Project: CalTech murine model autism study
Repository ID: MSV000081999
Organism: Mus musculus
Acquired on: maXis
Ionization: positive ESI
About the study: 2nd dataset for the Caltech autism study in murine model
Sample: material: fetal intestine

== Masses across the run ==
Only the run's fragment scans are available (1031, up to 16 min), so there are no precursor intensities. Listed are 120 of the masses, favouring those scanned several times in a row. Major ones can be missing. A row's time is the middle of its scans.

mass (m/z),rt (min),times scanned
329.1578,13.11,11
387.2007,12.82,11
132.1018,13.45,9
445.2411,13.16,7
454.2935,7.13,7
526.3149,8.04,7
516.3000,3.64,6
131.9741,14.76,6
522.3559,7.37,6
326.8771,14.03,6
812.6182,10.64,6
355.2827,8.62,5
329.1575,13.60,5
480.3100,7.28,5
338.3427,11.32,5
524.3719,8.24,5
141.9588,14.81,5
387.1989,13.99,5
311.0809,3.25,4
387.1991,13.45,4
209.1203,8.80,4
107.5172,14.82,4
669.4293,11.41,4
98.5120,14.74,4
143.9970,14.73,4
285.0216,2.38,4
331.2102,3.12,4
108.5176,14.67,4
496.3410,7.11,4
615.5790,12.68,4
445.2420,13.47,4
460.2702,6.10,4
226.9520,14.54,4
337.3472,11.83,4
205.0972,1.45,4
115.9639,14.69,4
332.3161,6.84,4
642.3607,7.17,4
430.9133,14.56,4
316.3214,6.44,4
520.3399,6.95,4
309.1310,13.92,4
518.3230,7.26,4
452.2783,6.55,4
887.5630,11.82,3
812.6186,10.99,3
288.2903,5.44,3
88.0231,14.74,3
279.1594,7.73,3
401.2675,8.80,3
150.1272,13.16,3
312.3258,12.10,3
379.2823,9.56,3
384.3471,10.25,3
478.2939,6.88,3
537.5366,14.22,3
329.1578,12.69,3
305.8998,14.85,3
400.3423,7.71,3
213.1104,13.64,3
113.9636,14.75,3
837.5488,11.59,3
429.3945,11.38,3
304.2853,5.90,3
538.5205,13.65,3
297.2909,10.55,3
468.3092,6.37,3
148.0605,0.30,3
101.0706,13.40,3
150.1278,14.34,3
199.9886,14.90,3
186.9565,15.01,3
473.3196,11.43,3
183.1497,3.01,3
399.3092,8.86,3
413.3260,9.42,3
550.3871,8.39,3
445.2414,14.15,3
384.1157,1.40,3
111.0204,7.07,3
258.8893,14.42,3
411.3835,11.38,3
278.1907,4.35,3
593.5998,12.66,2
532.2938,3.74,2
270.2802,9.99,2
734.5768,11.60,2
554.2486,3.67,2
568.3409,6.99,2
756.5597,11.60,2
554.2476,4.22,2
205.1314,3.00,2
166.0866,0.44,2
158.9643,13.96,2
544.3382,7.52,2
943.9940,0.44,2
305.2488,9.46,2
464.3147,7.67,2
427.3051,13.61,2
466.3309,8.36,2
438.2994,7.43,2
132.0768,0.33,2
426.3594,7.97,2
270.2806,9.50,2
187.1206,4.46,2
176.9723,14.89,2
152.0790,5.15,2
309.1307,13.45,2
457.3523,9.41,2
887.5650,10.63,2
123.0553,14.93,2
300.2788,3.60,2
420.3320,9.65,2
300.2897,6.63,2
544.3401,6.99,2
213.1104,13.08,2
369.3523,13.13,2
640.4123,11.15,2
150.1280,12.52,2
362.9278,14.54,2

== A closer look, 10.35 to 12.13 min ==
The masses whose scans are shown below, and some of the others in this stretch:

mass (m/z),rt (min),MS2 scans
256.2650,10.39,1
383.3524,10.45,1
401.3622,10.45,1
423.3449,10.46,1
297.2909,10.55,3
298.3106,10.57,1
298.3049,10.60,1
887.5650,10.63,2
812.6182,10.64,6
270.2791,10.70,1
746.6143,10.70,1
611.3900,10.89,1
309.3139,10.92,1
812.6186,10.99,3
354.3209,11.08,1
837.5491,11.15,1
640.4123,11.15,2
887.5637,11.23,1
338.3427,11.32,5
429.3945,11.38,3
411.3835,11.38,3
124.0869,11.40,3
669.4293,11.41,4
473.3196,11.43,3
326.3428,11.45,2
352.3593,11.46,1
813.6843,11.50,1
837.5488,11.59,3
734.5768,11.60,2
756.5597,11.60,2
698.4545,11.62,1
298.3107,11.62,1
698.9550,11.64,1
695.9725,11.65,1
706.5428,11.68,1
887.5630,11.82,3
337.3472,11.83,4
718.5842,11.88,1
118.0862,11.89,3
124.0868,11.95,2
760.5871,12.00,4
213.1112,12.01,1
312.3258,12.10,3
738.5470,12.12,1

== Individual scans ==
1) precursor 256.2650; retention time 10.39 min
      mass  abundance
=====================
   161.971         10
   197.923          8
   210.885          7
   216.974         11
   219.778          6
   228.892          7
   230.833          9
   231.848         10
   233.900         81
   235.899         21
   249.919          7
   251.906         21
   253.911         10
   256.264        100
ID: Best ion formula, uncertain: C16H34NO+. A better scan would help confirm this. Some main peaks are unassigned, so the spectrum may be mixed.

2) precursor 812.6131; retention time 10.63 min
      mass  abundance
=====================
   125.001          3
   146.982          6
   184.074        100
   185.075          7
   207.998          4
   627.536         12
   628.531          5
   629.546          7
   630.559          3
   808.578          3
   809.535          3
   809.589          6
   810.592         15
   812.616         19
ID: C46H87NO8P+; most likely C46H86NO8P as [M+H]+. No structure assigned. Confidence 0.85.
Peak formulas, by exact mass: 628.531 = C40H70NO4+ | 812.616 = C46H87NO8P+ (precursor)

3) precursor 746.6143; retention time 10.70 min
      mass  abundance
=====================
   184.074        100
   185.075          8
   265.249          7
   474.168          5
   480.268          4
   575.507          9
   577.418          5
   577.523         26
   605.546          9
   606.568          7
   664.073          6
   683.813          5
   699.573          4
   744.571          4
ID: Best ion formula, uncertain: C41H85N3O6P+. Another ion of the same compound would help confirm this. Confidence 0.69.
Peak formulas, by exact mass: 699.573 = C40H80N2O5P+

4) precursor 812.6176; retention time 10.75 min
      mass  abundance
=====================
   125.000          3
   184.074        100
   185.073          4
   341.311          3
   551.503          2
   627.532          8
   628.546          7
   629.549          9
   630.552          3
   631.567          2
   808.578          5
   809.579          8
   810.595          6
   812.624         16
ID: Probably PC 38:3, C46H86NO8P, as [M+H]+. Confidence 0.88.
Peak formulas, by exact mass: 627.532 = C41H71O4+ | 629.549 = C41H73O4+ | 812.624 = C46H87NO8P+ (precursor)

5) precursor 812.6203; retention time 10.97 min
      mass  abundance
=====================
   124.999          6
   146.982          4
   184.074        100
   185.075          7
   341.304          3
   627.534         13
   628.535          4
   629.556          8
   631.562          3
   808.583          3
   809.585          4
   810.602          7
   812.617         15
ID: C46H87NO8P+; most likely C46H86NO8P as [M+H]+. No structure assigned. Confidence 0.88.
Peak formulas, by exact mass: 124.999 = C2H6O4P+ | 184.074 = C5H15NO4P+ | 627.534 = C41H71O4+ | 812.617 = C46H87NO8P+ (precursor)

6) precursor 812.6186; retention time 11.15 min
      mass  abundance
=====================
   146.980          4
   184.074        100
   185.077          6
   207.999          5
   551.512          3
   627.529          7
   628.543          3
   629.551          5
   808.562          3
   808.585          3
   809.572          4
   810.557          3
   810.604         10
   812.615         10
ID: C46H87NO8P+; most likely C46H86NO8P as [M+H]+. No structure assigned. Confidence 0.96.
Peak formulas, by exact mass: 207.999 = C5H7NO6P+ | 627.529 = C41H71O4+ | 629.551 = C41H73O4+ | 812.615 = C46H87NO8P+ (precursor)

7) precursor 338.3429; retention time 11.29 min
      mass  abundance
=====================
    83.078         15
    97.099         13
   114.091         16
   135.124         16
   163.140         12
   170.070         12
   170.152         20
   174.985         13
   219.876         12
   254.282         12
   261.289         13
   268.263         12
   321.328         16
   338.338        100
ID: Composition C22H44NO+; not identified further. A better scan would help confirm this.

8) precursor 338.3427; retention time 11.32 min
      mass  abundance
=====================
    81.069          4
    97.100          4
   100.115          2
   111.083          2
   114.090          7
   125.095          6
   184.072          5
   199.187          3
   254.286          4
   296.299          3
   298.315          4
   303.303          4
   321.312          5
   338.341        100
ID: Ranked ion formulas (unconfirmed): C22H44NO+ 0.59. Top candidate: [M+H]+ of C22H43NO. If C22H44NO+: assigned product ions: 321.312 C22H41O+, 303.303 C22H39+, 125.095 C8H13O+, 114.090 C6H12NO+, 97.100 C7H13+, 81.069 C6H9+. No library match.

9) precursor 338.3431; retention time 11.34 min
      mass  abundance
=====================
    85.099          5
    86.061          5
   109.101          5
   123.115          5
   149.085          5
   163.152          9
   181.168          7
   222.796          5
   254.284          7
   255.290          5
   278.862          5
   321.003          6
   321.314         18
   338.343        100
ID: Best ion formula, uncertain: C22H44NO+.

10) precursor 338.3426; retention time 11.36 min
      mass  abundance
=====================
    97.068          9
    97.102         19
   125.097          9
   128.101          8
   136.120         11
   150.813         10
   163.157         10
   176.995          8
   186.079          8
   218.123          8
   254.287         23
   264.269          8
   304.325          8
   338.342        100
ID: Composition C22H44NO+; not identified further. A better scan would help confirm this.

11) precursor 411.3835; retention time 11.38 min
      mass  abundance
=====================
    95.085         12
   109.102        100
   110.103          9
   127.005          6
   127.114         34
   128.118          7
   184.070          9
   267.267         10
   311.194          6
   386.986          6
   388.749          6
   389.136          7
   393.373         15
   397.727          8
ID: Composition C26H51O3+; not identified further. A better scan would help confirm this. Confidence 0.95.
Peak formulas, by exact mass: 95.085 = C7H11+ | 109.102 = C8H13+ | 267.267 = C18H35O+ | 393.373 = C26H49O2+

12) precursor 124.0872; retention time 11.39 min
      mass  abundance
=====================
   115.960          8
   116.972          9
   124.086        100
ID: Best ion formula, uncertain: C6H10N3+. A better scan would help confirm this.

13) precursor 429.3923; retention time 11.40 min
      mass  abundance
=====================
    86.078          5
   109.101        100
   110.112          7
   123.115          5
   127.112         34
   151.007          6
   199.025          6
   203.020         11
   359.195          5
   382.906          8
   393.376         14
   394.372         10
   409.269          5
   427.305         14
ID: Best ion formula, uncertain: C26H53O4+. Confidence 0.82.
Peak formulas, by exact mass: 109.101 = C8H13+ | 127.112 = C8H15O+

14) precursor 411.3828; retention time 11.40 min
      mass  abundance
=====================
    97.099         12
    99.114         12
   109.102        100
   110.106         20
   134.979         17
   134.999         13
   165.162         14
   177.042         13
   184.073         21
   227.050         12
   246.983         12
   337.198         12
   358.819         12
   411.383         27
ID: Best ion formula, uncertain: C26H51O3+. Some main peaks are unassigned, so the spectrum may be mixed.

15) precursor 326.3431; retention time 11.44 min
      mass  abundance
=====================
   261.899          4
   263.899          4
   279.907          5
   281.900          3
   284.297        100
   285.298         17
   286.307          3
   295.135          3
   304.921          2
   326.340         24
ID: Best ion formula, uncertain: C21H44NO+. A better scan would help confirm this.

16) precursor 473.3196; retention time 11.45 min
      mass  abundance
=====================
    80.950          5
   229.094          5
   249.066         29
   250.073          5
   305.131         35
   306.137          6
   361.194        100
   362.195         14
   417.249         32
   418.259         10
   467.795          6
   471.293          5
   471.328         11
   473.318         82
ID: C29H46O3P+; most likely C29H45O3P as [M+H]+. No structure assigned. Confidence 0.90. Class: Benzene and substituted derivatives.
Structure candidates for C29H45O3P [M+H]+, most likely first: CC(C)(C)c1ccc(OP(C)(=O)Oc2ccc(C(C)(C)C)cc2C(C)(C)C)c(C(C)(C)C)c1, p=0.25 | bis(2,4-ditert-butylphenyl) methyl phosphite, COP(Oc1ccc(C(C)(C)C)cc1C(C)(C)C)Oc1ccc(C(C)(C)C)cc1C(C)(C)C, p=0.14 | Cc1cc(C(C)(C)C)c(OP(O)Oc2ccc(C(C)(C)C)cc2C(C)(C)C)c(C(C)(C)C)c1, p=0.11 | none of these, p=0.50
Peak formulas, by exact mass: 249.066 = C13H14O3P+ | 305.131 = C17H22O3P+ | 361.194 = C21H30O3P+ | 473.318 = C29H46O3P+ (precursor)

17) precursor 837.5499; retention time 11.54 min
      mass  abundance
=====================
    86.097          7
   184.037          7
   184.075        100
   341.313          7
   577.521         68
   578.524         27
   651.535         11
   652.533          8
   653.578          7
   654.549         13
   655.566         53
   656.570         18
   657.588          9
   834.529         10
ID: A weak lead: PS 40:6, C46H78NO10P, [M+H]+. What was isolated is the M+1 isotope of that ion. Confidence 0.66.

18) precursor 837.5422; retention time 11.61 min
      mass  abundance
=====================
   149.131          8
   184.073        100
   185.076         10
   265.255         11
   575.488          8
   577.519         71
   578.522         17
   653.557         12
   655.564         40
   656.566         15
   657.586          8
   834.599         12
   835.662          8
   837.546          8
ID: A weak lead: PS 40:6, C46H78NO10P, [M+H]+. What was isolated is the M+1 isotope of that ion. Confidence 0.53.

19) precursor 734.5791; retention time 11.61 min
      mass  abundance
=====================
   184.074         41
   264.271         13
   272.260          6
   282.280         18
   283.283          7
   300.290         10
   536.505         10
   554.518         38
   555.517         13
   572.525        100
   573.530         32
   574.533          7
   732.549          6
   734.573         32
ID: Mass differences fit C6H10O5 to 572.525, C6H12O6 to 554.518. No confident formula. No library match.

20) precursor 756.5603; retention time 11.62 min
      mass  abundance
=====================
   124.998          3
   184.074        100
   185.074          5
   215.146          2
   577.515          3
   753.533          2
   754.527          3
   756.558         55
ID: C42H79NO8P+; most likely C42H78NO8P as [M+H]+. No structure assigned. Confidence 0.85. Class: Glycerophospholipids. A better scan would help confirm this.
Peak formulas, by exact mass: 184.074 = C5H15NO4P+ | 756.558 = C42H79NO8P+ (precursor)

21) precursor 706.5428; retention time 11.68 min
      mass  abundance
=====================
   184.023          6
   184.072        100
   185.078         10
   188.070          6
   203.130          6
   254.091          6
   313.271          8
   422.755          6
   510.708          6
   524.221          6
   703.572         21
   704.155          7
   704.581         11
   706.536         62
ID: C38H77NO8P+; most likely C38H76NO8P as [M+H]+. No structure assigned. Confidence 0.88. Class: Glycerophospholipids. A better scan would help confirm this.
Peak formulas, by exact mass: 184.023 = C7H6NO5+ | 184.072 = C5H15NO4P+ | 188.070 = C11H10NO2+ | 313.271 = C19H37O3+ | 706.536 = C38H77NO8P+ (precursor)

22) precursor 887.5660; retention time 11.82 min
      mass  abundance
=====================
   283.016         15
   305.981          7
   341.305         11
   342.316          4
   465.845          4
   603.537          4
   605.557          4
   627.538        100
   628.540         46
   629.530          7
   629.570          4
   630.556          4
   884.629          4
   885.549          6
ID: C47H84O13P+; most likely C47H83O13P as [M+H]+. No structure assigned. Confidence 0.75.
Peak formulas, by exact mass: 283.016 = C15H8O4P+ | 341.305 = C21H41O3+ | 603.537 = C39H71O4+ | 627.538 = C41H71O4+

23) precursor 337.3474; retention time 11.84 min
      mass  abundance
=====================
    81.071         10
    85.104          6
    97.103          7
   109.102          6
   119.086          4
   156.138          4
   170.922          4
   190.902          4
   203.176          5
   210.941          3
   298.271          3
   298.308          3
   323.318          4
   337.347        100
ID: Best ion formula, uncertain: C23H45O+. A better scan would help confirm this.

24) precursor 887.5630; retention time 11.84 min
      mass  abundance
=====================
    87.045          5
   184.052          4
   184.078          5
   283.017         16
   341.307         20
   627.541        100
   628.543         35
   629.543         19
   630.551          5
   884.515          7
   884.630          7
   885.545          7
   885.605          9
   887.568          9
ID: C47H84O13P+; most likely C47H83O13P as [M+H]+. No structure assigned. Confidence 0.79. Class: Glycerophospholipids.
Peak formulas, by exact mass: 87.045 = C4H7O2+ | 627.541 = C38H76O4P+ | 887.568 = C47H84O13P+ (precursor)

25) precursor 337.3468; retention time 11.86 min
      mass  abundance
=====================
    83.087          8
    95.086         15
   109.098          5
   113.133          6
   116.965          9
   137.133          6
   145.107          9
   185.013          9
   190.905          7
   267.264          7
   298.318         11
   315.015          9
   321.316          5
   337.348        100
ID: Best ion formula, uncertain: C23H45O+. A better scan would help confirm this.

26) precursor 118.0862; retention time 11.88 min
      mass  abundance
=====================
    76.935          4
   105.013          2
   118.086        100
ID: Best ion formula, uncertain: C5H12NO2+. A better scan would help confirm this.

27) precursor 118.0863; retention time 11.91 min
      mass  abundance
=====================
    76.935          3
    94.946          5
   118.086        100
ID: Best ion formula, uncertain: C5H12NO2+.

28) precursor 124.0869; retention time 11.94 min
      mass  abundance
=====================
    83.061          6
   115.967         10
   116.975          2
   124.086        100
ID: Composition C6H10N3+; not identified further. A better scan would help confirm this.

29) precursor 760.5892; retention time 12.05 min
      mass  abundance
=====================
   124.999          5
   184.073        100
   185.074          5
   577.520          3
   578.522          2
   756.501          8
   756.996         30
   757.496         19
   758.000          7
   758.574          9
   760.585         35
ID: C42H83NO8P+; most likely C42H82NO8P as [M+H]+. No structure assigned. A better scan would help confirm this. Confidence 0.81.
Peak formulas, by exact mass: 124.999 = C2H6O4P+ | 184.073 = C5H15NO4P+ | 760.585 = C42H83NO8P+ (precursor)

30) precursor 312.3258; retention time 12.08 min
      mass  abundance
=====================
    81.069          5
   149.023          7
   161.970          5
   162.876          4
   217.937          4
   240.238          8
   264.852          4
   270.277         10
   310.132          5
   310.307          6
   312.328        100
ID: Best ion formula, uncertain: C20H42NO+.

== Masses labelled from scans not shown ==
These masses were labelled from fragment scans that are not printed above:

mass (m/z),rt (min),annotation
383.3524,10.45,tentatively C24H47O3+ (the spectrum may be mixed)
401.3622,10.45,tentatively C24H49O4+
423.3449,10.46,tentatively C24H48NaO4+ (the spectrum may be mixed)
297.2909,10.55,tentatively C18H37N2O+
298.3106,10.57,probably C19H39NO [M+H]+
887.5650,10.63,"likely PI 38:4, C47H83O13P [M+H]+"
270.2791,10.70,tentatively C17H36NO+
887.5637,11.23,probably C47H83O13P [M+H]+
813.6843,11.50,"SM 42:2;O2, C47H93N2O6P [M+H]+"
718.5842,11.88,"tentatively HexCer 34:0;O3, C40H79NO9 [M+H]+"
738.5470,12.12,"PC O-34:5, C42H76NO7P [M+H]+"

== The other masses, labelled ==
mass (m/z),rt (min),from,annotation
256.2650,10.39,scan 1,tentatively C16H34NO+ (the spectrum may be mixed)
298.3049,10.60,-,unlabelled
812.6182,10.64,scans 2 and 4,"likely PC 38:3, C46H86NO8P [M+H]+"
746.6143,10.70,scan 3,tentatively C41H85N3O6P+
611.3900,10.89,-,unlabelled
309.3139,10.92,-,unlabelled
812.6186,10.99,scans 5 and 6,probably C46H86NO8P [M+H]+
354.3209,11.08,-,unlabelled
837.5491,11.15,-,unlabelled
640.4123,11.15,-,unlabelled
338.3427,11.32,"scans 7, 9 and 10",probably C22H44NO+
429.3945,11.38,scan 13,tentatively C26H53O4+
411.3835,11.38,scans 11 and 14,probably C26H51O3+
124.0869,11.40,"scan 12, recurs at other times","tentatively C6H10N3+ (perhaps background, or a peak's tail)"
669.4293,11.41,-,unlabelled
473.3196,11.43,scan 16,probably C29H45O3P [M+H]+
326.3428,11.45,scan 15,tentatively C21H44NO+
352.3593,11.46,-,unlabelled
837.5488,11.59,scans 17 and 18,perhaps an isotope peak of C46H79NO10P+
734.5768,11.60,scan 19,unlabelled
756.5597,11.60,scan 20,probably C42H78NO8P [M+H]+
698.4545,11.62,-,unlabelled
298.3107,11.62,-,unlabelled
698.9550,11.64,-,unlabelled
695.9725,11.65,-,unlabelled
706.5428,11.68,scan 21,probably C38H76NO8P [M+H]+
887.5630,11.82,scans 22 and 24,probably C47H83O13P [M+H]+
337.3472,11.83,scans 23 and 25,tentatively C23H45O+
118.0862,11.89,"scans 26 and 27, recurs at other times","tentatively C5H12NO2+ (perhaps background, or a peak's tail)"
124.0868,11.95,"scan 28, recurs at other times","probably C6H10N3+ (perhaps background, or a peak's tail)"
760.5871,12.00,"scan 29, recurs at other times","probably C42H82NO8P [M+H]+ (perhaps background, or a peak's tail)"
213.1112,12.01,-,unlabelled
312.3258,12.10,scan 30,tentatively C20H42NO+